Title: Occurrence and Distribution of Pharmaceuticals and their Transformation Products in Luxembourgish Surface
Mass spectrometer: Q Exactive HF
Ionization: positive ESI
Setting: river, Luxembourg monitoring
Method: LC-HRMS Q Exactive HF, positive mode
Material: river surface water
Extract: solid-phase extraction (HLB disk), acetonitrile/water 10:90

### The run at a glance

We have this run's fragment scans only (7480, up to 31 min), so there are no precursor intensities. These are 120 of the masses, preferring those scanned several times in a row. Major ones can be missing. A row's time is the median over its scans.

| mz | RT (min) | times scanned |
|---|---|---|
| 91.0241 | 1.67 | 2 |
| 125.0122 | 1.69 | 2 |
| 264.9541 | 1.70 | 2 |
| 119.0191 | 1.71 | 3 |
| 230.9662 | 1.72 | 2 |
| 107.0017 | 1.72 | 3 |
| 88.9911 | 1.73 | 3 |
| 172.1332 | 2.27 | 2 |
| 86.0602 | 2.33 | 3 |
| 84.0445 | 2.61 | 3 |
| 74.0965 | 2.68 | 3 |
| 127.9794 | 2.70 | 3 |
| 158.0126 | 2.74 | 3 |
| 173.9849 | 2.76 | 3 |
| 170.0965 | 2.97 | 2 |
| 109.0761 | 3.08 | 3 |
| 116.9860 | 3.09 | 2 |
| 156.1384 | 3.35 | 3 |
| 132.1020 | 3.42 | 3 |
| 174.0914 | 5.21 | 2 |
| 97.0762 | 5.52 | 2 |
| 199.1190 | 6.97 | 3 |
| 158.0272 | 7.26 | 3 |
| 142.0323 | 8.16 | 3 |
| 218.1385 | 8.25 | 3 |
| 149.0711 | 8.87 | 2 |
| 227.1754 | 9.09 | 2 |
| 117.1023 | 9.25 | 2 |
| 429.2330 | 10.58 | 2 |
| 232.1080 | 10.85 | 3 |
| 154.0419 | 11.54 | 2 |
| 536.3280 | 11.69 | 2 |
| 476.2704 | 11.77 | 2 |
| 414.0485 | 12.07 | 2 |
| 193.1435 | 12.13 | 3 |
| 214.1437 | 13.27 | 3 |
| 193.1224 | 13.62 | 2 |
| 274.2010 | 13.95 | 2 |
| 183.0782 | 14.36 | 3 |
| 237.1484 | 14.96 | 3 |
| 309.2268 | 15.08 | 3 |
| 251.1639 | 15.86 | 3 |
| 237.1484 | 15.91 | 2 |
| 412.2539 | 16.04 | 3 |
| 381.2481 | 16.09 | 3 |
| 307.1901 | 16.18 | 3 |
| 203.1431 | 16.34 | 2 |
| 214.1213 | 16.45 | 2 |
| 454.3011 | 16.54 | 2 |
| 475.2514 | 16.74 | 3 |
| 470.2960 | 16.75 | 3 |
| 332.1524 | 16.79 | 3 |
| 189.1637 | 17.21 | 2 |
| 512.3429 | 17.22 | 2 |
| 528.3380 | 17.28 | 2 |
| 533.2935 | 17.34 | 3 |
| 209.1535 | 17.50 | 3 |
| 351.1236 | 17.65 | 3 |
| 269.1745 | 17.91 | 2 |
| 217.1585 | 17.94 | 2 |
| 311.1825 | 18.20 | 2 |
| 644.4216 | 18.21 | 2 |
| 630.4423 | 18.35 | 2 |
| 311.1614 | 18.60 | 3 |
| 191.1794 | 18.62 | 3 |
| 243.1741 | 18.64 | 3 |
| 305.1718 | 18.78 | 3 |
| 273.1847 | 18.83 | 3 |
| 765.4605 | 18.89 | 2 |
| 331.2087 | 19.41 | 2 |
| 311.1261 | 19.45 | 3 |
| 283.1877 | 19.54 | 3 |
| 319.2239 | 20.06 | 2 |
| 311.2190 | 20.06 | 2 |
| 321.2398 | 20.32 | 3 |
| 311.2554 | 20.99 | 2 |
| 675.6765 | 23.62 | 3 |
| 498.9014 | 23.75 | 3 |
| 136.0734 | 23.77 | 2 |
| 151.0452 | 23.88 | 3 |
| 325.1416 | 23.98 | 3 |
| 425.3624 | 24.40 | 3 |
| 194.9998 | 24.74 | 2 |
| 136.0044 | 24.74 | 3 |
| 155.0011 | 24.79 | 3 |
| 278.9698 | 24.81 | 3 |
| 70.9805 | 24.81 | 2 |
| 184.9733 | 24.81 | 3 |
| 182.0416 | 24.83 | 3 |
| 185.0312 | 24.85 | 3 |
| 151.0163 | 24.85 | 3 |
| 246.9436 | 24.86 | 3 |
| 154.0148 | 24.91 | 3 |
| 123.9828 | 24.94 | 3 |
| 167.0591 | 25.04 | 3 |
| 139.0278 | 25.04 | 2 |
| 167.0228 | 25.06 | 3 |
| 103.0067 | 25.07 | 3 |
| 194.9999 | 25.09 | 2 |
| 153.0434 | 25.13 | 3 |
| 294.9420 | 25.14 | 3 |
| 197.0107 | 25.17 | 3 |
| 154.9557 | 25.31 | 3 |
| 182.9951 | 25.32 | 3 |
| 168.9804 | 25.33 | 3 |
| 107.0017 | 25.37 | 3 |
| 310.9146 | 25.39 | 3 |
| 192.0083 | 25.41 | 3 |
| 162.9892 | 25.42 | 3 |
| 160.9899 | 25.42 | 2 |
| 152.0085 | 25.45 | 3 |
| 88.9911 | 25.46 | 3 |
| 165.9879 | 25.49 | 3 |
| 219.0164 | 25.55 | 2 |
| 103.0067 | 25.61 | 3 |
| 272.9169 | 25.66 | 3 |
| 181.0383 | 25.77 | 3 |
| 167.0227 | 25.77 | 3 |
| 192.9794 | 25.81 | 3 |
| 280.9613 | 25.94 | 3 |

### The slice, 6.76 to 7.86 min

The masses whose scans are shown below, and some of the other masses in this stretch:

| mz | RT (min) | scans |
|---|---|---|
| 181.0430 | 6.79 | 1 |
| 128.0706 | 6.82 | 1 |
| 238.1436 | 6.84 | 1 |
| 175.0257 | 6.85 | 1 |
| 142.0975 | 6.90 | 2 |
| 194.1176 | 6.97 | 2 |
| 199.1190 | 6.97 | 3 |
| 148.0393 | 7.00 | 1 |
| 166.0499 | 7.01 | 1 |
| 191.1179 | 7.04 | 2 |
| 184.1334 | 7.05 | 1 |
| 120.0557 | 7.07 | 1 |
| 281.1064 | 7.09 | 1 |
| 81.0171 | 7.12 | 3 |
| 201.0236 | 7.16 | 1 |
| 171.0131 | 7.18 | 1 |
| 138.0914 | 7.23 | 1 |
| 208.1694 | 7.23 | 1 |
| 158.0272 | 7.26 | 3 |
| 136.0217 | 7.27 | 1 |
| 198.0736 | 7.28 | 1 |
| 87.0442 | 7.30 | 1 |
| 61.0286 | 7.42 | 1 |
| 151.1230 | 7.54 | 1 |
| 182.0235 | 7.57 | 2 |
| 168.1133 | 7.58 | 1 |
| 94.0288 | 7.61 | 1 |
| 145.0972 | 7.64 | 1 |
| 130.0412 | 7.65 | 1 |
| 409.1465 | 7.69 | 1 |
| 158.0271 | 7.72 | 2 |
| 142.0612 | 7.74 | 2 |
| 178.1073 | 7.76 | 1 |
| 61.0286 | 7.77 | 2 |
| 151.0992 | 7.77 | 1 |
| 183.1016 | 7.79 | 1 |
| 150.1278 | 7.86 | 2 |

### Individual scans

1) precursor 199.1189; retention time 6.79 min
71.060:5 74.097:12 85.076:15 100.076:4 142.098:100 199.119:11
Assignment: [M+H]+ of C8H14N4O2, probably Mebicar, CN1C(=O)N(C)C2C1N(C)C(=O)N2C. (p = 0.70).
Peak assignments:
- m/z 199.119 precursor
- m/z 142.098 C6H12N3O+ loss of C2H3NO
- m/z 85.076 C4H9N2+
- m/z 74.097 C4H12N+
- m/z 71.060 C3H7N2+
Structure candidates for C8H14N4O2 [M+H]+, most likely first:
- Mebicar, CN1C(=O)N(C)C2C1N(C)C(=O)N2C, p=0.70
- none of these, p=0.30

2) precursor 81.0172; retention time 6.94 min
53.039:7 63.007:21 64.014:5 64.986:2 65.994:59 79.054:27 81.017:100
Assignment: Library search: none. Formula: undetermined. Losses from the precursor: H2O to 63.007.

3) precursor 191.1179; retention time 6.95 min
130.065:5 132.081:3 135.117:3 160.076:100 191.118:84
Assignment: Ion C11H15N2O+, likely [M+H]+ of C11H14N2O; structure open. (p = 0.94).
Peak assignments:
- m/z 191.118 precursor
- m/z 160.076 C10H10NO+ loss of CH5N
- m/z 130.065 C9H8N+ loss of C2H7NO
Structure candidates for C11H14N2O [M+H]+, most likely first:
- N-Methylserotonin, CNCCc1c[nH]c2ccc(O)cc12, p=0.21
- alline, CN1CCC2(O)c3ccccc3NC12, p=0.05
- none of these, p=0.74

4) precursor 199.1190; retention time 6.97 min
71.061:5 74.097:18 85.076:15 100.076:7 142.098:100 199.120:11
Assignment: [M+H]+ of C8H14N4O2, probably Mebicar, CN1C(=O)N(C)C2C1N(C)C(=O)N2C. (p = 0.70).
Peak assignments:
- m/z 199.120 precursor
- m/z 142.098 C6H12N3O+ loss of C2H3NO
- m/z 100.076 C5H10NO+ loss of C3H5N3O
- m/z 85.076 C4H9N2+
- m/z 74.097 C4H12N+
- m/z 71.061 C3H7N2+
Structure candidates for C8H14N4O2 [M+H]+, most likely first:
- Mebicar, CN1C(=O)N(C)C2C1N(C)C(=O)N2C, p=0.70
- none of these, p=0.30

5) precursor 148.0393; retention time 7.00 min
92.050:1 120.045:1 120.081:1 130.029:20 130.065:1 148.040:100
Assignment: Composition C8H6NO2+; not identified further. (p = 1.00).
Peak assignments:
- m/z 148.040 precursor
- m/z 120.045 C7H6NO+ loss of CO

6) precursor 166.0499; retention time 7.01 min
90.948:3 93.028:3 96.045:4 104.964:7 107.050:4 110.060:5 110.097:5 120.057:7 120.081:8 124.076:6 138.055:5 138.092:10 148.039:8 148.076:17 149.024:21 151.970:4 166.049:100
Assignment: Ion C8H8NO3+, likely [M+H]+ of C8H7NO3; structure open.

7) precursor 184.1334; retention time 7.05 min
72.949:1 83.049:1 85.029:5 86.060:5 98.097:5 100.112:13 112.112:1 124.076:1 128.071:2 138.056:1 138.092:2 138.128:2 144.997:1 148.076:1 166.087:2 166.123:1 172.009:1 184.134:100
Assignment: Composition C10H18NO2+; not identified further. (p = 0.99).
Peak assignments:
- m/z 184.134 precursor
- m/z 166.123 C10H16NO+ loss of H2O
- m/z 138.128 C9H16N+ loss of CH2O2
- m/z 138.092 C8H12NO+ loss of C2H6O
- m/z 128.071 C6H10NO2+ loss of C4H8
- m/z 124.076 C7H10NO+ loss of C3H8O
- m/z 112.112 C7H14N+ loss of C3H4O2
- m/z 100.112 C6H14N+ loss of C4H4O2
- m/z 98.097 C6H12N+ loss of C4H6O2
- m/z 86.060 C4H8NO+ loss of C6H10O
- m/z 85.029 C4H5O2+ loss of C6H13N
- m/z 83.049 C5H7O+

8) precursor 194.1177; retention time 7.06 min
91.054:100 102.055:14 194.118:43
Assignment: Composition C11H16NO2+; not identified further. (p = 0.99).
Peak assignments:
- m/z 194.118 precursor
- m/z 102.055 C4H8NO2+ loss of C7H8
- m/z 91.054 C7H7+

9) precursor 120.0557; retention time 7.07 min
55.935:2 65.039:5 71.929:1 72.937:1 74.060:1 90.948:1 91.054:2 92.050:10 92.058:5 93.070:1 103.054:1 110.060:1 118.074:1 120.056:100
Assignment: Tentatively Benzotriazole, c1ccc2n[nH]nc2c1 (C6H5N3, [M+H]+).

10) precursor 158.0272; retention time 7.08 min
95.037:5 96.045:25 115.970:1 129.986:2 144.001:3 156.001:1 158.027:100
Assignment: Tentatively 2-methylsulfonylpyridine, CS(=O)(=O)c1ccccn1 (C6H7NO2S, [M+H]+). (p = 0.67).
Peak assignments:
- m/z 158.027 precursor
- m/z 96.045 C5H6NO+ loss of CH2OS
- m/z 95.037 C5H5NO+•
Structure candidates for C6H7NO2S [M+H]+, most likely first:
- 2-methylsulfonylpyridine, CS(=O)(=O)c1ccccn1, p=0.67
- none of these, p=0.33

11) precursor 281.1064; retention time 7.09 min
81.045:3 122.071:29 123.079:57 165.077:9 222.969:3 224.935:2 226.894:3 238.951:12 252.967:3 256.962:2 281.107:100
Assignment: Best ion formula, uncertain: C12H17N4O2S+. (p = 0.69).
Peak assignments:
- m/z 281.107 precursor
- m/z 165.077 C7H9N4O+
- m/z 123.079 C6H9N3+•
- m/z 122.071 C6H8N3+
- m/z 81.045 C4H5N2+
Structure candidates, most likely first:
- Cc1ncc(Cn2c(C)c(CCO)sc2=O)c(N)n1 as [M+H]+, p=0.34
- Cc1ncc(C[n+]2csc(C(O)CO)c2C)c(N)n1 as [M]+, p=0.05
- none of these, p=0.61

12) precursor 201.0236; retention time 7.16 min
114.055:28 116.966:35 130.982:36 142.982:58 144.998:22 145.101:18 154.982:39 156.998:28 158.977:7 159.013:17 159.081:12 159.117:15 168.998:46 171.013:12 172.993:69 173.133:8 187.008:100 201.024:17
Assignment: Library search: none. Formula: undetermined. Losses from the precursor: C2H4 to 172.993, CH4O to 168.998, C2H2O to 159.013, C2H6O to 154.982.

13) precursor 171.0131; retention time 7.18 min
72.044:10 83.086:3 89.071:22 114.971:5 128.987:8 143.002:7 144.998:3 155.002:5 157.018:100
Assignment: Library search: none. Formula: undetermined.

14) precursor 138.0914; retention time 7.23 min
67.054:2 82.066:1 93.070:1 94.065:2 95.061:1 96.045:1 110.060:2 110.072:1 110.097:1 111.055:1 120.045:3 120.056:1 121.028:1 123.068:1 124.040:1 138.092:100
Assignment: Ion C8H12NO+, likely [M+H]+ of C8H11NO; structure open. (p = 0.95).
Peak assignments:
- m/z 138.092 precursor
- m/z 123.068 C7H9NO+•
- m/z 110.097 C7H12N+ loss of CO
- m/z 110.060 C6H8NO+ loss of C2H4
- m/z 96.045 C5H6NO+ loss of C3H6
- m/z 94.065 C6H8N+ loss of C2H4O
- m/z 93.070 C7H9+ loss of CH3NO
- m/z 82.066 C5H8N+ loss of C3H4O
- m/z 67.054 C5H7+ loss of C3H5NO

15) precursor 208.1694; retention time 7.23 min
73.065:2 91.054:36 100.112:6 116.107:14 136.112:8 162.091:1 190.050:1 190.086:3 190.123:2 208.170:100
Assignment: Composition C13H22NO+; not identified further. (p = 1.00).
Peak assignments:
- m/z 208.170 precursor
- m/z 136.112 C9H14N+ loss of C4H8O
- m/z 116.107 C6H14NO+ loss of C7H8
- m/z 100.112 C6H14N+
- m/z 91.054 C7H7+
- m/z 73.065 C4H9O+
Structure candidates for C13H22NO [M]+, most likely first:
- C[N+](C)(CCCCO)Cc1ccccc1 (in silico), p=0.14
- CCC(O)C[N+](C)(C)Cc1ccccc1 (in silico), p=0.08
- none of these, p=0.78

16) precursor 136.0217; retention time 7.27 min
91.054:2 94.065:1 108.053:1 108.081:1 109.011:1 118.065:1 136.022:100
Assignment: Best ion formula, uncertain: C7H6NS+.

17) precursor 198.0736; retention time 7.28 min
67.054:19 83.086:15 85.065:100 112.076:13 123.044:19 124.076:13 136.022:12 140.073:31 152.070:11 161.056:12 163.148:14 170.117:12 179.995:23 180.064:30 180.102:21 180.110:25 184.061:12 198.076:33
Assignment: Best ion formula, uncertain: C7H13NNaO4+. (p = 0.59).
Peak assignments:
- m/z 198.076 precursor
- m/z 180.064 C7H11NNaO3+ loss of H2O
- m/z 124.076 C7H10NO+
- m/z 123.044 C7H7O2+
- m/z 112.076 C6H10NO+ loss of CH3NaO3
- m/z 85.065 C5H9O+
- m/z 83.086 C6H11+
- m/z 67.054 C5H7+

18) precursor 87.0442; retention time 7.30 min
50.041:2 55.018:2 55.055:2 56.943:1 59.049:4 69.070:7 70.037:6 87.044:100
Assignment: Composition C4H7O2+; not identified further. This scan alone may not settle the call.

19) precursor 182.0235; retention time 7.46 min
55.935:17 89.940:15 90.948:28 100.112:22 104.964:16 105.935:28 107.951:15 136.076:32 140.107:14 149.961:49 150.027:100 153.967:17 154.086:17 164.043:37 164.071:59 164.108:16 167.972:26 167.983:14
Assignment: Likely iron adduct ion: FeC4H14O4+. (p = 0.90)

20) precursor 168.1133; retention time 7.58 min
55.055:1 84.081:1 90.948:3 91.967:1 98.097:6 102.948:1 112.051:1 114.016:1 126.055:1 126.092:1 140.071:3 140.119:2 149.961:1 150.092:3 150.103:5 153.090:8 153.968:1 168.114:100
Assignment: Ion C8H14N3O+, likely [M+H]+ of C8H13N3O; structure open. (p = 0.94).
Peak assignments:
- m/z 168.114 precursor
- m/z 153.090 C7H11N3O+•
- m/z 150.103 C8H12N3+ loss of H2O
- m/z 140.119 C7H14N3+ loss of CO
- m/z 126.092 C7H12NO+ loss of CH2N2
- m/z 112.051 C4H6N3O+ loss of C4H8
- m/z 98.097 C6H12N+ loss of C2H2N2O
- m/z 84.081 C5H10N+ loss of C3H4N2O
- m/z 55.055 C4H7+

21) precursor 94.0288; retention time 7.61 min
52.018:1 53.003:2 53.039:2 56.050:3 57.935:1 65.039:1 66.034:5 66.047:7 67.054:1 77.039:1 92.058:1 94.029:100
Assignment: Ion C5H4NO+, likely [M+H]+ of C5H3NO; structure open.

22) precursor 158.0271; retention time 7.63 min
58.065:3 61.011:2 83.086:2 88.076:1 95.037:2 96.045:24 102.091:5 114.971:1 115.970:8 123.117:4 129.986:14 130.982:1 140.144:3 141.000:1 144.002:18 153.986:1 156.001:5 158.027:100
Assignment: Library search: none. Formula: undetermined. Low-mass fragments fit 96.045 C5H6NO+.

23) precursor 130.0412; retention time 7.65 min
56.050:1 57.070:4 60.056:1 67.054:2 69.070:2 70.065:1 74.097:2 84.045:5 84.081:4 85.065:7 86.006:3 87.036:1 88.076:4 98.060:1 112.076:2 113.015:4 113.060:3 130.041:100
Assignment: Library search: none. Formula: undetermined. Losses from the precursor: NH3 to 113.015, HNCO to 87.036. Low-mass fragments fit 70.065 C4H8N+, 69.070 C5H9+, 67.054 C5H7+, 56.050 C3H6N+.

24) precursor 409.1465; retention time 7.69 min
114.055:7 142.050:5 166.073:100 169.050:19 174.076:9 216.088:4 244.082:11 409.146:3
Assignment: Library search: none. Ranked ion formulas (unconfirmed): C16H21N6O7+ 0.56. The first would be C16H20N6O7 as [M+H]+. Under C16H21N6O7+: fragments: 244.082 C10H14NO6+, 174.076 C7H12NO4+, 169.050 C8H9O4+, 166.073 C6H8N5O+, 142.050 C6H8NO3+, 114.055 C5H8NO2+.

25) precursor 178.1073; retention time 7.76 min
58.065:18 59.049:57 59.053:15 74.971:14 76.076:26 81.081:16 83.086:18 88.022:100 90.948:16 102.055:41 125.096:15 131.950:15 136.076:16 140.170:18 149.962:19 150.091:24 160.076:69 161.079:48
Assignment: Ion C7H16NO4+, likely [M+H]+ of C7H15NO4; structure open.

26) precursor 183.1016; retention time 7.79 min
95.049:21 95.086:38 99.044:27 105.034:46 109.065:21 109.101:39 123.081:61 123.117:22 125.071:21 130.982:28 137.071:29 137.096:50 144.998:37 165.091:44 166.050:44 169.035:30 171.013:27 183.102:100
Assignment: Composition C10H15O3+; not identified further. (p = 0.99).
Peak assignments:
- m/z 183.102 precursor
- m/z 165.091 C10H13O2+ loss of H2O
- m/z 137.096 C9H13O+ loss of CH2O2
- m/z 123.081 C8H11O+ loss of C2H4O2
- m/z 109.101 C8H13+ loss of C2H2O3
- m/z 109.065 C7H9O+ loss of C3H6O2
- m/z 105.034 C7H5O+
- m/z 99.044 C5H7O2+ loss of C5H8O
- m/z 95.086 C7H11+ loss of C3H4O3
- m/z 95.049 C6H7O+ loss of C4H8O2

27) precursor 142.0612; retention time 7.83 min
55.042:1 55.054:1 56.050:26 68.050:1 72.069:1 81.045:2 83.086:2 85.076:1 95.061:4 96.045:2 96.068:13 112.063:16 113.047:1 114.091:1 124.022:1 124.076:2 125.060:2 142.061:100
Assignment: Level 2: dimetridazole | C5H7N3O2 | [M+H]+ | Cc1ncc([N+](=O)[O-])n1C Isomers are not excluded.
Peak assignments:
- m/z 142.061 precursor
- m/z 81.045 C4H5N2+ loss of CH3NO2
- m/z 56.050 C3H6N+ loss of C2H2N2O2

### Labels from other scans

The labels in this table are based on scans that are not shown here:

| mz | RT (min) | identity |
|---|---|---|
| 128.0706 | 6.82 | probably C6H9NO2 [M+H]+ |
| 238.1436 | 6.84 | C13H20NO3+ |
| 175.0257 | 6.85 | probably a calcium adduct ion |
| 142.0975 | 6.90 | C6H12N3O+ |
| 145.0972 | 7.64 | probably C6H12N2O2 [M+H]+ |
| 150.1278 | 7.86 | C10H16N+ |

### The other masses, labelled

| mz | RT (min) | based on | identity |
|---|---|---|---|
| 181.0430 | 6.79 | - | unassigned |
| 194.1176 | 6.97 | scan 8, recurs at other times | C11H16NO2+ (perhaps background, or a peak's tail) |
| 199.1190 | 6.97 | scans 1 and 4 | likely Mebicar, C8H14N4O2 [M+H]+ |
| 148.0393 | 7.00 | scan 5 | C8H6NO2+ |
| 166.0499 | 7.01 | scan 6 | probably C8H7NO3 [M+H]+ |
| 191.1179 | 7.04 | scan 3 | probably C11H14N2O [M+H]+ |
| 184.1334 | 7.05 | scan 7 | C10H18NO2+ |
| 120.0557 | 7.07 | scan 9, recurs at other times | tentatively Benzotriazole, C6H5N3 [M+H]+, usually a lab contaminant (perhaps background, or a peak's tail) |
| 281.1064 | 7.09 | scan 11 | tentatively C12H17N4O2S+ |
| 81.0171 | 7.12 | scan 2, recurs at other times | unassigned (perhaps background, or a peak's tail) |
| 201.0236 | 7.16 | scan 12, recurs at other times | unassigned (perhaps background, or a peak's tail) |
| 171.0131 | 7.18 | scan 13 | unassigned |
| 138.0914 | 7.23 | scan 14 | probably C8H11NO [M+H]+ |
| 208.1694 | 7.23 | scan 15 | C13H22NO+ |
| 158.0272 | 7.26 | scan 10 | tentatively 2-methylsulfonylpyridine, C6H7NO2S [M+H]+ |
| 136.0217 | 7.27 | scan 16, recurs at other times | tentatively C7H6NS+ (perhaps background, or a peak's tail) |
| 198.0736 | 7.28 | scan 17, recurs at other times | tentatively C7H13NNaO4+ (perhaps background, or a peak's tail) |
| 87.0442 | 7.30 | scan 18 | probably C4H7O2+ |
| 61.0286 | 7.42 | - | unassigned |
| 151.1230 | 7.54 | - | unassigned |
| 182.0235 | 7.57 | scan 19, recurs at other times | probably an iron adduct ion (perhaps background, or a peak's tail) |
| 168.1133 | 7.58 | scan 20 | probably C8H13N3O [M+H]+ |
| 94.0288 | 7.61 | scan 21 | probably C5H3NO [M+H]+ |
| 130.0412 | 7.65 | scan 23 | unassigned |
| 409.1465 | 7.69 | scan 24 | unassigned |
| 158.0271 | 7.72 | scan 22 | unassigned |
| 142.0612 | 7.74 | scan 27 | putatively dimetridazole, C5H7N3O2 [M+H]+ |
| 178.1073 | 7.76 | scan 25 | probably C7H15NO4 [M+H]+ |
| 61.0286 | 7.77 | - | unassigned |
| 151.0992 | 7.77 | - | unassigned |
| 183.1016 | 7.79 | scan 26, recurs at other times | C10H15O3+ (perhaps background, or a peak's tail) |